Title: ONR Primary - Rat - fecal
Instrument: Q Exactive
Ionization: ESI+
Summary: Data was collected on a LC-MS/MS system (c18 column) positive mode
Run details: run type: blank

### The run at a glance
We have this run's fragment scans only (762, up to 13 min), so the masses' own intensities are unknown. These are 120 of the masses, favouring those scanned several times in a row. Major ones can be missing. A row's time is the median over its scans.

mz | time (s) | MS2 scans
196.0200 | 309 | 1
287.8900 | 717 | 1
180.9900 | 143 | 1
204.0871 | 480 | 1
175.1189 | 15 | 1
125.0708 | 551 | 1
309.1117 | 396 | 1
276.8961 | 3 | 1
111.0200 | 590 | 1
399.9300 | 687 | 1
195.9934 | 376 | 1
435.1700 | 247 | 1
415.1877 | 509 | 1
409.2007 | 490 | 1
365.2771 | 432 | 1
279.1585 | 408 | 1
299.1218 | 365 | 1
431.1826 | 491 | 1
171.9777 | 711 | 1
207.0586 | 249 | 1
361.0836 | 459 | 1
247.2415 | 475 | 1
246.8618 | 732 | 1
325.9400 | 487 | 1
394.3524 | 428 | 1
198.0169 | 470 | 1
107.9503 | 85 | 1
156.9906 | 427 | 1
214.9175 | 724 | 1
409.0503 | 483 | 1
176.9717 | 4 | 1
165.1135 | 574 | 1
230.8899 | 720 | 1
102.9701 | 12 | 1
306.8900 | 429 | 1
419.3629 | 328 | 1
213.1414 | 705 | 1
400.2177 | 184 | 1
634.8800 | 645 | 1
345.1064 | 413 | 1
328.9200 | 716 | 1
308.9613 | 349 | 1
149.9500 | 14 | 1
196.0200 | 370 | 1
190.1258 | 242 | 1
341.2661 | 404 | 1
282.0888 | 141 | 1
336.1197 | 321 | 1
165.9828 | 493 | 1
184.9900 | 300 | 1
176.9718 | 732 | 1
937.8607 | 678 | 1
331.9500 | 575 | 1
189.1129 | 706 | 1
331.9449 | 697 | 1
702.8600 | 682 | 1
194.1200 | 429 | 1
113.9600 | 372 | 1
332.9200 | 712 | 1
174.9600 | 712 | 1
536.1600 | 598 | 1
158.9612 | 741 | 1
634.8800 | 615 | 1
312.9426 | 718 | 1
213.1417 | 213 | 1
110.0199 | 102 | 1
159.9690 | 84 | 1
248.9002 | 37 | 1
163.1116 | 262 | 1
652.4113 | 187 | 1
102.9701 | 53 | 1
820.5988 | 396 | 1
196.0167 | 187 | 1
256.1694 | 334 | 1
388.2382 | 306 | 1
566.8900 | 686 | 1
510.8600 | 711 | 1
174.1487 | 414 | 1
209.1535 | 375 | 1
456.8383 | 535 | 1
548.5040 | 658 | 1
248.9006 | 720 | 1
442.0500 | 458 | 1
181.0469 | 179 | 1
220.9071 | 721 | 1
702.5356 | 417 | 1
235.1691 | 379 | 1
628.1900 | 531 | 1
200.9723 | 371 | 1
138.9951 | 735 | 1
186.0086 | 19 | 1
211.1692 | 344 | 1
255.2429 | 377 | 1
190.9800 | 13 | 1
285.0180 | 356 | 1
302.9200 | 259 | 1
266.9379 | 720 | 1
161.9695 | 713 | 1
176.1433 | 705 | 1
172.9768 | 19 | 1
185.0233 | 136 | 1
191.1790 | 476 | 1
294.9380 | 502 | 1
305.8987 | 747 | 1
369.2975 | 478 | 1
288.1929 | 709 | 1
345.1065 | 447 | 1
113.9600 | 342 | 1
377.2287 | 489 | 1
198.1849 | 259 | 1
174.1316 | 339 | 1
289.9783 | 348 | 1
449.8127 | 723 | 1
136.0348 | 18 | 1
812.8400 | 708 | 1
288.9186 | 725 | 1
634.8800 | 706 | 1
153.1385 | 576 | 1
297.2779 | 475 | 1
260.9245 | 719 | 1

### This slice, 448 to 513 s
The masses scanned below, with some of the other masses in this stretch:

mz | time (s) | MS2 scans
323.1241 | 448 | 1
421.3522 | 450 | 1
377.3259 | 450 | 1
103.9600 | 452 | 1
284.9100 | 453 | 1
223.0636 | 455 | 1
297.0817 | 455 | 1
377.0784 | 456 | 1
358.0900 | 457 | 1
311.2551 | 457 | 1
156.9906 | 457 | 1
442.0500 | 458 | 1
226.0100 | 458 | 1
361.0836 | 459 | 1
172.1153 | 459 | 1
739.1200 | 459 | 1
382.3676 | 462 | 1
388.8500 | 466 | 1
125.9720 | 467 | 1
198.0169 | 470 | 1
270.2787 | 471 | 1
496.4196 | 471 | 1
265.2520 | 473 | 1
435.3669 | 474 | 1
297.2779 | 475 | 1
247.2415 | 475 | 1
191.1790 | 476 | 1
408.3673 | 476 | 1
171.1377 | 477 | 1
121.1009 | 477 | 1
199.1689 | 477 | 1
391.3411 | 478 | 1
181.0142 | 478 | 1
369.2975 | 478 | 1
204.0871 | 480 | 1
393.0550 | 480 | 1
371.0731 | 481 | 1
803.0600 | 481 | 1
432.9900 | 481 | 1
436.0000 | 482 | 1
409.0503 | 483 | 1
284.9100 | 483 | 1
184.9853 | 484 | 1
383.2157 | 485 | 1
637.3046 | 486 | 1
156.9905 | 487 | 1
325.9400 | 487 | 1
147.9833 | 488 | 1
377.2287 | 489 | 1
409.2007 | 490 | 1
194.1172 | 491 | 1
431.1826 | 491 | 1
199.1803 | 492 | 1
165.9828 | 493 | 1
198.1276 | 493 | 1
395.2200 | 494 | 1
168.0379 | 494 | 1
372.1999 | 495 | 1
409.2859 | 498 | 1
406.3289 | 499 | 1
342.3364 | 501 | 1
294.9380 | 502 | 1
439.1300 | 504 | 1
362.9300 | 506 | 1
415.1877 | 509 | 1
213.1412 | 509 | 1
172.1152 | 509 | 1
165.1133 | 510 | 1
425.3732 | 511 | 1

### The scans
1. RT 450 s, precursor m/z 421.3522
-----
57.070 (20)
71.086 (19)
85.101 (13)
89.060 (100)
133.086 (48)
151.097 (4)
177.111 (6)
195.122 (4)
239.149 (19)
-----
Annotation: Ion C23H49O6+, likely [M+H]+ of C23H48O6; structure open. (p = 0.96). Likely class: Organooxygen compounds.
Peak formulas, by exact mass:
- 57.070: C4H9+
- 71.086: C5H11+
- 85.101: C6H13+
- 239.149: C10H23O6+
Candidates for C23H48O6 [M+H]+, with the chance of each:
- 16% 2-[2-[2-[2-(2-tridecoxyethoxy)ethoxy]ethoxy]ethoxy]ethanol, CCCCCCCCCCCCCOCCOCCOCCOCCOCCO
- 8% CCCCCCCCCCCC(C)OCCOCCOCCOCCOCCO (in silico)
- 76% none of these

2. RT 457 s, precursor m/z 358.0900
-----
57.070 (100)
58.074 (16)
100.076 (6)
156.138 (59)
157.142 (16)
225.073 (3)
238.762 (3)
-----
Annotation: Tentative formulas, best first: C11H21NO10P+ 0.32.

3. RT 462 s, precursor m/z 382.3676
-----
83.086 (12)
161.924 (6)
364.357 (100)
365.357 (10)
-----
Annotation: Ion C24H48NO2+, likely [M+H]+ of C24H47NO2; structure open. (p = 0.95).
Peak formulas, by exact mass:
- 83.086: C6H11+
- 364.357: C24H46NO+ (loss of H2O)
Candidates for C24H47NO2 [M+H]+, with the chance of each:
- 39% N-cyclohexyl-12-hydroxyoctadecanamide, CCCCCCC(O)CCCCCCCCCCC(=O)NC1CCCCC1
- 4% N-(6-hydroxyhexyl)octadec-9-enamide, CCCCCCCCC=CCCCCCCCC(=O)NCCCCCCO
- 57% none of these

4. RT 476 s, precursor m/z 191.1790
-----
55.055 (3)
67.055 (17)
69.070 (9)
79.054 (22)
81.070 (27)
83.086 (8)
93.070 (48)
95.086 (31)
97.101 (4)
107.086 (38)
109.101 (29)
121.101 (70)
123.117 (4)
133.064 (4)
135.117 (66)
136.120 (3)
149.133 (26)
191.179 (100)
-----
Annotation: Composition C14H23+; not identified further. (p = 1.00).
Peak formulas, by exact mass:
- 55.055: C4H7+
- 67.055: C5H7+
- 69.070: C5H9+
- 79.054: C6H7+
- 81.070: C6H9+
- 83.086: C6H11+
- 93.070: C7H9+ (loss of C7H14)
- 95.086: C7H11+ (loss of C7H12)
- 97.101: C7H13+ (loss of C7H10)
- 107.086: C8H11+ (loss of C6H12)
- 109.101: C8H13+ (loss of C6H10)
- 121.101: C9H13+ (loss of C5H10)
- 123.117: C9H15+ (loss of C5H8)
- 135.117: C10H15+ (loss of C4H8)
- 149.133: C11H17+ (loss of C3H6)
- 191.179: C14H23+ (precursor)

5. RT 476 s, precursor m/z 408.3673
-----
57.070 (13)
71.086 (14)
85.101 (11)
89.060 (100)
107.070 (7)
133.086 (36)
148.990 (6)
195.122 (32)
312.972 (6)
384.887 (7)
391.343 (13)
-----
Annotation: Tentatively 2-[2-[2-(2-tetradecoxyethoxy)ethoxy]ethoxy]ethanol, CCCCCCCCCCCCCCOCCOCCOCCOCCO or a related isomer (C22H46O5, [M+NH4]+). (p = 0.68). Likely class: Organooxygen compounds.
Peak formulas, by exact mass:
- 57.070: C4H9+
- 71.086: C5H11+
- 85.101: C6H13+
- 107.070: C4H11O3+
- 195.122: C8H19O5+
- 391.343: C22H47O5+ (loss of NH3)

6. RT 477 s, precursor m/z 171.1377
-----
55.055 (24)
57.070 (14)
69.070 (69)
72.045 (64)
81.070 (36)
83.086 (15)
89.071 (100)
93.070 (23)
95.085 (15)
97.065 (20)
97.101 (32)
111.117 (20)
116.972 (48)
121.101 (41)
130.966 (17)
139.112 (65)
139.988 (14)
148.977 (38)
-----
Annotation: Ion C10H19O2+, likely [M+H]+ of C10H18O2; structure open. (p = 0.71).
Peak formulas, by exact mass:
- 55.055: C4H7+
- 57.070: C4H9+
- 69.070: C5H9+
- 81.070: C6H9+ (loss of C4H10O2)
- 83.086: C6H11+ (loss of C4H8O2)
- 93.070: C7H9+
- 95.085: C7H11+ (loss of C3H8O2)
- 97.065: C6H9O+ (loss of C4H10O)
- 97.101: C7H13+ (loss of C3H6O2)
- 111.117: C8H15+ (loss of C2H4O2)
- 121.101: C9H13+
- 139.112: C9H15O+ (loss of CH4O)

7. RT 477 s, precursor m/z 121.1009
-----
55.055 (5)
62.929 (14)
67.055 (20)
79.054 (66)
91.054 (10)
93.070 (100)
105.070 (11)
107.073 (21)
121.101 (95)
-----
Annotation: Composition C9H13+; not identified further. (p = 1.00).
Peak formulas, by exact mass:
- 55.055: C4H7+ (loss of C5H6)
- 67.055: C5H7+ (loss of C4H6)
- 79.054: C6H7+ (loss of C3H6)
- 91.054: C7H7+ (loss of C2H6)
- 93.070: C7H9+ (loss of C2H4)
- 105.070: C8H9+ (loss of CH4)
- 121.101: C9H13+ (precursor)

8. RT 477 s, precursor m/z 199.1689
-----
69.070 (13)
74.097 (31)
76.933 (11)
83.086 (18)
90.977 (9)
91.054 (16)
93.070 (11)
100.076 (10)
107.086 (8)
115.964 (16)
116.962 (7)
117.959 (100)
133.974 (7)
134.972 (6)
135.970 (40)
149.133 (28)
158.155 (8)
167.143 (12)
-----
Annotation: Ion C12H23O2+, likely [M+H]+ of C12H22O2; structure open. Much of the strong signal is not assigned to this ion.

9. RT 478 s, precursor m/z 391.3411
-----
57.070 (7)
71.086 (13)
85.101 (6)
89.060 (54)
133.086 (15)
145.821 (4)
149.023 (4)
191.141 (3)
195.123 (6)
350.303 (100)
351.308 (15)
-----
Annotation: Appears at about the same time as scan 5, and the two masses fit one molecule, C22H46O5, as [M+NH4]+ there and [M+H]+ here. The ion is then C22H47O5+.

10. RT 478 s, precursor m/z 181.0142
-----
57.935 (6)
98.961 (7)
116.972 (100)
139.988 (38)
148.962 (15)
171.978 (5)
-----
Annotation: Likely inorganic or metal-containing ion. (p = 0.80)

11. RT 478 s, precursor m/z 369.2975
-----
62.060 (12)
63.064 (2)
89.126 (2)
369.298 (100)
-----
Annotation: Composition C20H42NaO4+; not identified further. Another ion of the same compound would help confirm this.

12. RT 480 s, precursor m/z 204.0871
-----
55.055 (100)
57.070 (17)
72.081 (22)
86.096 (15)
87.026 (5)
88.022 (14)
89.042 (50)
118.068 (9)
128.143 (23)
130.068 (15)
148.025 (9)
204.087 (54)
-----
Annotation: Composition C9H18NS2+; not identified further. (p = 0.94).
Peak formulas, by exact mass:
- 55.055: C4H7+
- 57.070: C4H9+
- 72.081: C4H10N+
- 86.096: C5H12N+
- 87.026: C4H7S+
- 88.022: C3H6NS+
- 89.042: C4H9S+
- 118.068: C5H12NS+ (loss of C4H6S)
- 128.143: C8H18N+ (loss of CS2)
- 130.068: C6H12NS+ (loss of C3H6S)
- 148.025: C5H10NS2+ (loss of C4H8)
- 204.087: C9H18NS2+ (precursor)

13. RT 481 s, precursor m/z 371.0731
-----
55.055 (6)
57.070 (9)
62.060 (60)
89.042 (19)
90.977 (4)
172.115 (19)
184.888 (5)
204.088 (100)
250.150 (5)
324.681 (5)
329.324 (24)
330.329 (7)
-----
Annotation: Tentative formulas, best first: C15H19N2O5S2+ 0.28.

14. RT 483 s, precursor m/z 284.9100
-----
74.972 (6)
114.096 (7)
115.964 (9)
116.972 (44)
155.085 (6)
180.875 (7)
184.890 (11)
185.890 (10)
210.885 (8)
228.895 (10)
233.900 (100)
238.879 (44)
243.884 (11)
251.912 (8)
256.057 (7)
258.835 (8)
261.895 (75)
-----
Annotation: Likely inorganic or metal-containing ion. (p = 0.80)

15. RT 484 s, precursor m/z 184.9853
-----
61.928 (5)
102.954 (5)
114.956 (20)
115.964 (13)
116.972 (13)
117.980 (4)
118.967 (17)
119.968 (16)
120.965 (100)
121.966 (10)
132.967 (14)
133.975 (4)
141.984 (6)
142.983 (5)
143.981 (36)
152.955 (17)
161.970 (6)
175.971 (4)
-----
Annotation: Likely inorganic or metal-containing ion. (p = 0.80)

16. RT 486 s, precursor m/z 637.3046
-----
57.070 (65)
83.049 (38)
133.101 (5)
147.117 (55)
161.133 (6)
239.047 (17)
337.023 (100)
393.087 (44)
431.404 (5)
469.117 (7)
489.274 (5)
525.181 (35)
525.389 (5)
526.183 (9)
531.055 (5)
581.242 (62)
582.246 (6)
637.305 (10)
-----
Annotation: Tentatively CC(C)(C)c1ccc(OP2(=O)OCC3(CO2)COP(=O)(Oc2ccc(C(C)(C)C)cc2C(C)(C)C)OC3)c(C(C)(C)C)c1 (C33H50O8P2, [M+H]+). (p = 0.64).
Peak formulas, by exact mass:
- 57.070: C4H9+
- 83.049: C5H7O+
- 133.101: C10H13+
- 147.117: C11H15+
- 161.133: C12H17+
- 239.047: C11H12O4P+
- 337.023: C11H15O8P2+
- 393.087: C15H23O8P2+
- 469.117: C21H27O8P2+
- 525.181: C25H35O8P2+
- 581.242: C29H43O8P2+ (loss of C4H8)
- 637.305: C33H51O8P2+ (precursor)
Candidates for C33H50O8P2 [M+H]+, with the chance of each:
- 64% CC(C)(C)c1ccc(OP2(=O)OCC3(CO2)COP(=O)(Oc2ccc(C(C)(C)C)cc2C(C)(C)C)OC3)c(C(C)(C)C)c1
- 36% none of these

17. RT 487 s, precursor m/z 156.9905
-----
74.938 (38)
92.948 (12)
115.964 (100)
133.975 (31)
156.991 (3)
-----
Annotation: Likely inorganic or metal-containing ion. (p = 0.80)

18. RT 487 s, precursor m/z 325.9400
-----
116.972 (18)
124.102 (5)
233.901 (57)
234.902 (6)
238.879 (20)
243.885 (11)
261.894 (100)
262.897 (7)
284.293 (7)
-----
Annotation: Likely inorganic or metal-containing ion. (p = 0.80)

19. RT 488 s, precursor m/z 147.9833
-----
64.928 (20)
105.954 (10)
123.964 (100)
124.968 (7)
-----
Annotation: Likely inorganic or metal-containing ion. (p = 0.80)

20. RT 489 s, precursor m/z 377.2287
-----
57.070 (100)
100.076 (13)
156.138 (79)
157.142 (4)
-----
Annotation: Tentative formulas, best first: C17H33N2O7+ 0.11.

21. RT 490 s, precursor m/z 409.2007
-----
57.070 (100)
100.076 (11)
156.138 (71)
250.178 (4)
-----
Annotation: Tentatively S-(dibutylcarbamoyldisulfanyl) N,N-dibutylcarbamothioate, CCCCN(CCCC)C(=O)SSSC(=O)N(CCCC)CCCC (C18H36N2O2S3, [M+H]+). (p = 0.66).
Peak formulas, by exact mass:
- 57.070: C4H9+
- 100.076: C5H10NO+
- 156.138: C9H18NO+
Candidates for C18H36N2O2S3 [M+H]+, with the chance of each:
- 66% S-(dibutylcarbamoyldisulfanyl) N,N-dibutylcarbamothioate, CCCCN(CCCC)C(=O)SSSC(=O)N(CCCC)CCCC
- 34% none of these

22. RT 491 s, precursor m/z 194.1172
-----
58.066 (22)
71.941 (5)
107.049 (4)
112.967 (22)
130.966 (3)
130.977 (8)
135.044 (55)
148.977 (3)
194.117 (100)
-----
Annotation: Ion C11H16NO2+, likely [M]+ of C11H16NO2; structure open. (p = 0.73).
Peak formulas, by exact mass:
- 58.066: C3H8N+
- 107.049: C7H7O+ (loss of C4H9NO)
- 135.044: C8H7O2+ (loss of C3H9N)
- 194.117: C11H16NO2+ (precursor)
Candidates for C11H16NO2 [M]+, with the chance of each:
- 53% (4-carboxyphenyl)methyl-trimethylazanium, C[N+](C)(C)Cc1ccc(C(=O)O)cc1
- 47% none of these

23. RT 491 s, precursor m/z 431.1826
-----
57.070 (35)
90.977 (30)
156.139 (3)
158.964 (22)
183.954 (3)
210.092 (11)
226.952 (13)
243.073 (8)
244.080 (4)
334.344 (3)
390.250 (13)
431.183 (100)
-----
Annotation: Comes out with scan 21, and together they fit one molecule, C18H36N2O2S3, as [M+H]+ there and [M+Na]+ here. So this ion is probably C18H36N2NaO2S3+.

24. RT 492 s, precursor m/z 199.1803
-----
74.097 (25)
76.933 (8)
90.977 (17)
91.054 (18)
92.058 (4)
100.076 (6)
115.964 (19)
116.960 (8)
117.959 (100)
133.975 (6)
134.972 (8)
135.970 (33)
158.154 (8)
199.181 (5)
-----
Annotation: Ion C11H23N2O+, likely [M+H]+ of C11H22N2O; structure open. Much of the strong signal is not assigned to this ion.

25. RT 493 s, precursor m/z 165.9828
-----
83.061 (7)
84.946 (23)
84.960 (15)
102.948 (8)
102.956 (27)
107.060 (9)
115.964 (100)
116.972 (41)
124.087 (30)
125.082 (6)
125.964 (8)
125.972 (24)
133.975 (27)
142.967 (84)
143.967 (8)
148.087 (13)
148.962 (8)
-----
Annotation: Likely inorganic or metal-containing ion. (p = 0.80)

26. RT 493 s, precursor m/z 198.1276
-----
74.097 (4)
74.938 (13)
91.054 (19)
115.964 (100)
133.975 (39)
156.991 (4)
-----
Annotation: Composition C14H16N+; not identified further. Much of the strong signal is not assigned to this ion.

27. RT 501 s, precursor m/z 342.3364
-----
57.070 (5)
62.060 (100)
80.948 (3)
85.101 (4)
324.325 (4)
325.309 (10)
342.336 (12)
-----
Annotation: Lipid: NAE 19:0 (C21H43NO2, [M+H]+). The spectrum gives chain length, not branching or attachment site.
Peak formulas, by exact mass:
- 57.070: C4H9+
- 62.060: C2H8NO+
- 324.325: C21H42NO+ (loss of H2O)
- 325.309: C21H41O2+ (loss of NH3)
- 342.336: C21H44NO2+ (precursor)

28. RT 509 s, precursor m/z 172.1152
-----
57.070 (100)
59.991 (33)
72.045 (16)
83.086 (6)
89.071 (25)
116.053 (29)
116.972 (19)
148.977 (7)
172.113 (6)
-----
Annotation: Ion C9H18NS+, likely [M+H]+ of C9H17NS; structure open. (p = 0.95).
Peak formulas, by exact mass:
- 57.070: C4H9+
- 59.991: CH2NS+
- 83.086: C6H11+ (loss of C3H7NS)
- 116.053: C5H10NS+ (loss of C4H8)
Candidates for C9H17NS [M+H]+, with the chance of each:
- 12% 1-isothiocyanato-2,4,4-trimethylpentane, CC(CN=C=S)CC(C)(C)C
- 11% 1-isothiocyanatooctane, CCCCCCCCN=C=S
- 9% CC(C)CCCCCN=C=S (in silico)
- 3% 1-isothiocyanato-2-methylheptane, CCCCCC(C)CN=C=S
- 65% none of these

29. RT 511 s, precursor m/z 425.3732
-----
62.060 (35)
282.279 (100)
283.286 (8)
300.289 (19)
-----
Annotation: Ion C25H49N2O3+, likely [M+H]+ of C25H48N2O3; structure open. (p = 0.75).
Peak formulas, by exact mass:
- 62.060: C2H8NO+
- 282.279: C18H36NO+
- 300.289: C18H38NO2+

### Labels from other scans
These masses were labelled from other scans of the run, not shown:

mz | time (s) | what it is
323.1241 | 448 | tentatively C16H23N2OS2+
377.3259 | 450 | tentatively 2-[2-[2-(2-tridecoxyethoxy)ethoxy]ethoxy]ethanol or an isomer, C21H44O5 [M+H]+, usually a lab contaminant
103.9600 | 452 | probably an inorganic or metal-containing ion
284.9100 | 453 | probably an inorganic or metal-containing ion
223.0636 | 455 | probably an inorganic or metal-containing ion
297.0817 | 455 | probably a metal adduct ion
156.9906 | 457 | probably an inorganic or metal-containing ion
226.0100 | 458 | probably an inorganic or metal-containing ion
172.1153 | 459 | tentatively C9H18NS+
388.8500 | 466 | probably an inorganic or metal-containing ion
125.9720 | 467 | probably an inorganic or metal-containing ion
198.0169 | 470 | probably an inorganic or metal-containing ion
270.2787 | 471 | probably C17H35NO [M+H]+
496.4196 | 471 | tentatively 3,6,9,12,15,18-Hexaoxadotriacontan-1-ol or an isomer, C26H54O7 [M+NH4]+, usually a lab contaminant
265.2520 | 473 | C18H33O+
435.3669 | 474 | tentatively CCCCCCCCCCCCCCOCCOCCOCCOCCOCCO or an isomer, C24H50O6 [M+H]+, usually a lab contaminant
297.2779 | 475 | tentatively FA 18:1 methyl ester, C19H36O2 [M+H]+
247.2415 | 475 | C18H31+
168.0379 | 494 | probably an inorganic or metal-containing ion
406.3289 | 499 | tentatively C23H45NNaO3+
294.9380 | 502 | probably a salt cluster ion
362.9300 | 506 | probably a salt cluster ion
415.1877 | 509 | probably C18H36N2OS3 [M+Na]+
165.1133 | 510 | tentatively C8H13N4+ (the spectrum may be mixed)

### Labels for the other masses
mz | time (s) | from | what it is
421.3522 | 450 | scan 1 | probably C23H48O6 [M+H]+
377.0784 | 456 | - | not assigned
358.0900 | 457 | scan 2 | not assigned
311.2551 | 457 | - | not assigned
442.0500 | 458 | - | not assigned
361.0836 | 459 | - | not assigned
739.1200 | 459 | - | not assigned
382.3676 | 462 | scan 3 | probably C24H47NO2 [M+H]+
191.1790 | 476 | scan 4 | C14H23+
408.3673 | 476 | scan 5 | tentatively 2-[2-[2-(2-tetradecoxyethoxy)ethoxy]ethoxy]ethanol or an isomer, C22H46O5 [M+NH4]+, usually a lab contaminant
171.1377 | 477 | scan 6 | probably C10H18O2 [M+H]+
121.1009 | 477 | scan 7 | C9H13+
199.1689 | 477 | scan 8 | probably C12H22O2 [M+H]+ (the spectrum may be mixed)
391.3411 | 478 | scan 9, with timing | probably [M+H]+ of the molecule that gives 408.3673 (C22H46O5), usually a lab contaminant
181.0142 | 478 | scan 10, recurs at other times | probably an inorganic or metal-containing ion (perhaps background, or a peak's tail)
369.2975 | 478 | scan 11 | probably C20H42NaO4+
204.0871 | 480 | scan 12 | C9H18NS2+
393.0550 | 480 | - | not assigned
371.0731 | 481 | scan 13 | not assigned
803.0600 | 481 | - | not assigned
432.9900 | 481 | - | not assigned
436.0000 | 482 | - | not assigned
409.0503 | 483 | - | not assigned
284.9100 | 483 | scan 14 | probably an inorganic or metal-containing ion
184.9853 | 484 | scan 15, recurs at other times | probably an inorganic or metal-containing ion (perhaps background, or a peak's tail)
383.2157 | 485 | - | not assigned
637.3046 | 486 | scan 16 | tentatively CC(C)(C)c1ccc(OP2(=O)OCC3(CO2)COP(=O)(Oc2ccc(C(C)(C)C)cc2C(C)(C)C)OC3)c(C(C)(C)C)c1, C33H50O8P2 [M+H]+, usually a lab contaminant
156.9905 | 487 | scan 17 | probably an inorganic or metal-containing ion
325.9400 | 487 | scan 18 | probably an inorganic or metal-containing ion
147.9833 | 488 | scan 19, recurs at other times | probably an inorganic or metal-containing ion (perhaps background, or a peak's tail)
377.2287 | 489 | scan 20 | not assigned
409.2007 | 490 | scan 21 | tentatively S-(dibutylcarbamoyldisulfanyl) N,N-dibutylcarbamothioate, C18H36N2O2S3 [M+H]+, usually a lab contaminant
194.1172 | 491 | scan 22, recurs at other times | probably C11H16NO2 [M]+ (perhaps background, or a peak's tail)
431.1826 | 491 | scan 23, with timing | probably [M+Na]+ of the molecule that gives 409.2007 (C18H36N2O2S3), usually a lab contaminant
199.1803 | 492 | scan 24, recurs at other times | probably C11H22N2O [M+H]+ (the spectrum may be mixed) (perhaps background, or a peak's tail)
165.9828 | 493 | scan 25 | probably an inorganic or metal-containing ion
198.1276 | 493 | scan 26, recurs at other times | probably C14H16N+ (the spectrum may be mixed) (perhaps background, or a peak's tail)
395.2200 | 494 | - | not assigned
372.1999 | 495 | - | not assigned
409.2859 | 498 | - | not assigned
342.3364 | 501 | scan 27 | NAE 19:0, C21H43NO2 [M+H]+
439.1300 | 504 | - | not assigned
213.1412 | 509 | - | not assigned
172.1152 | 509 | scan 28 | probably C9H17NS [M+H]+
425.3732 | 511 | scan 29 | probably C25H48N2O3 [M+H]+

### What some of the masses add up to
- At 476 s, 2 masses probably come from one molecule, tentatively 2-[2-[2-(2-tetradecoxyethoxy)ethoxy]ethoxy]ethanol or an isomer (C22H46O5), usually a lab contaminant: 408.3673 [M+NH4]+ and 391.3411 [M+H]+.
- At 490 s, 2 masses probably come from one molecule, tentatively S-(dibutylcarbamoyldisulfanyl) N,N-dibutylcarbamothioate (C18H36N2O2S3), usually a lab contaminant: 409.2007 [M+H]+ and 431.1826 [M+Na]+.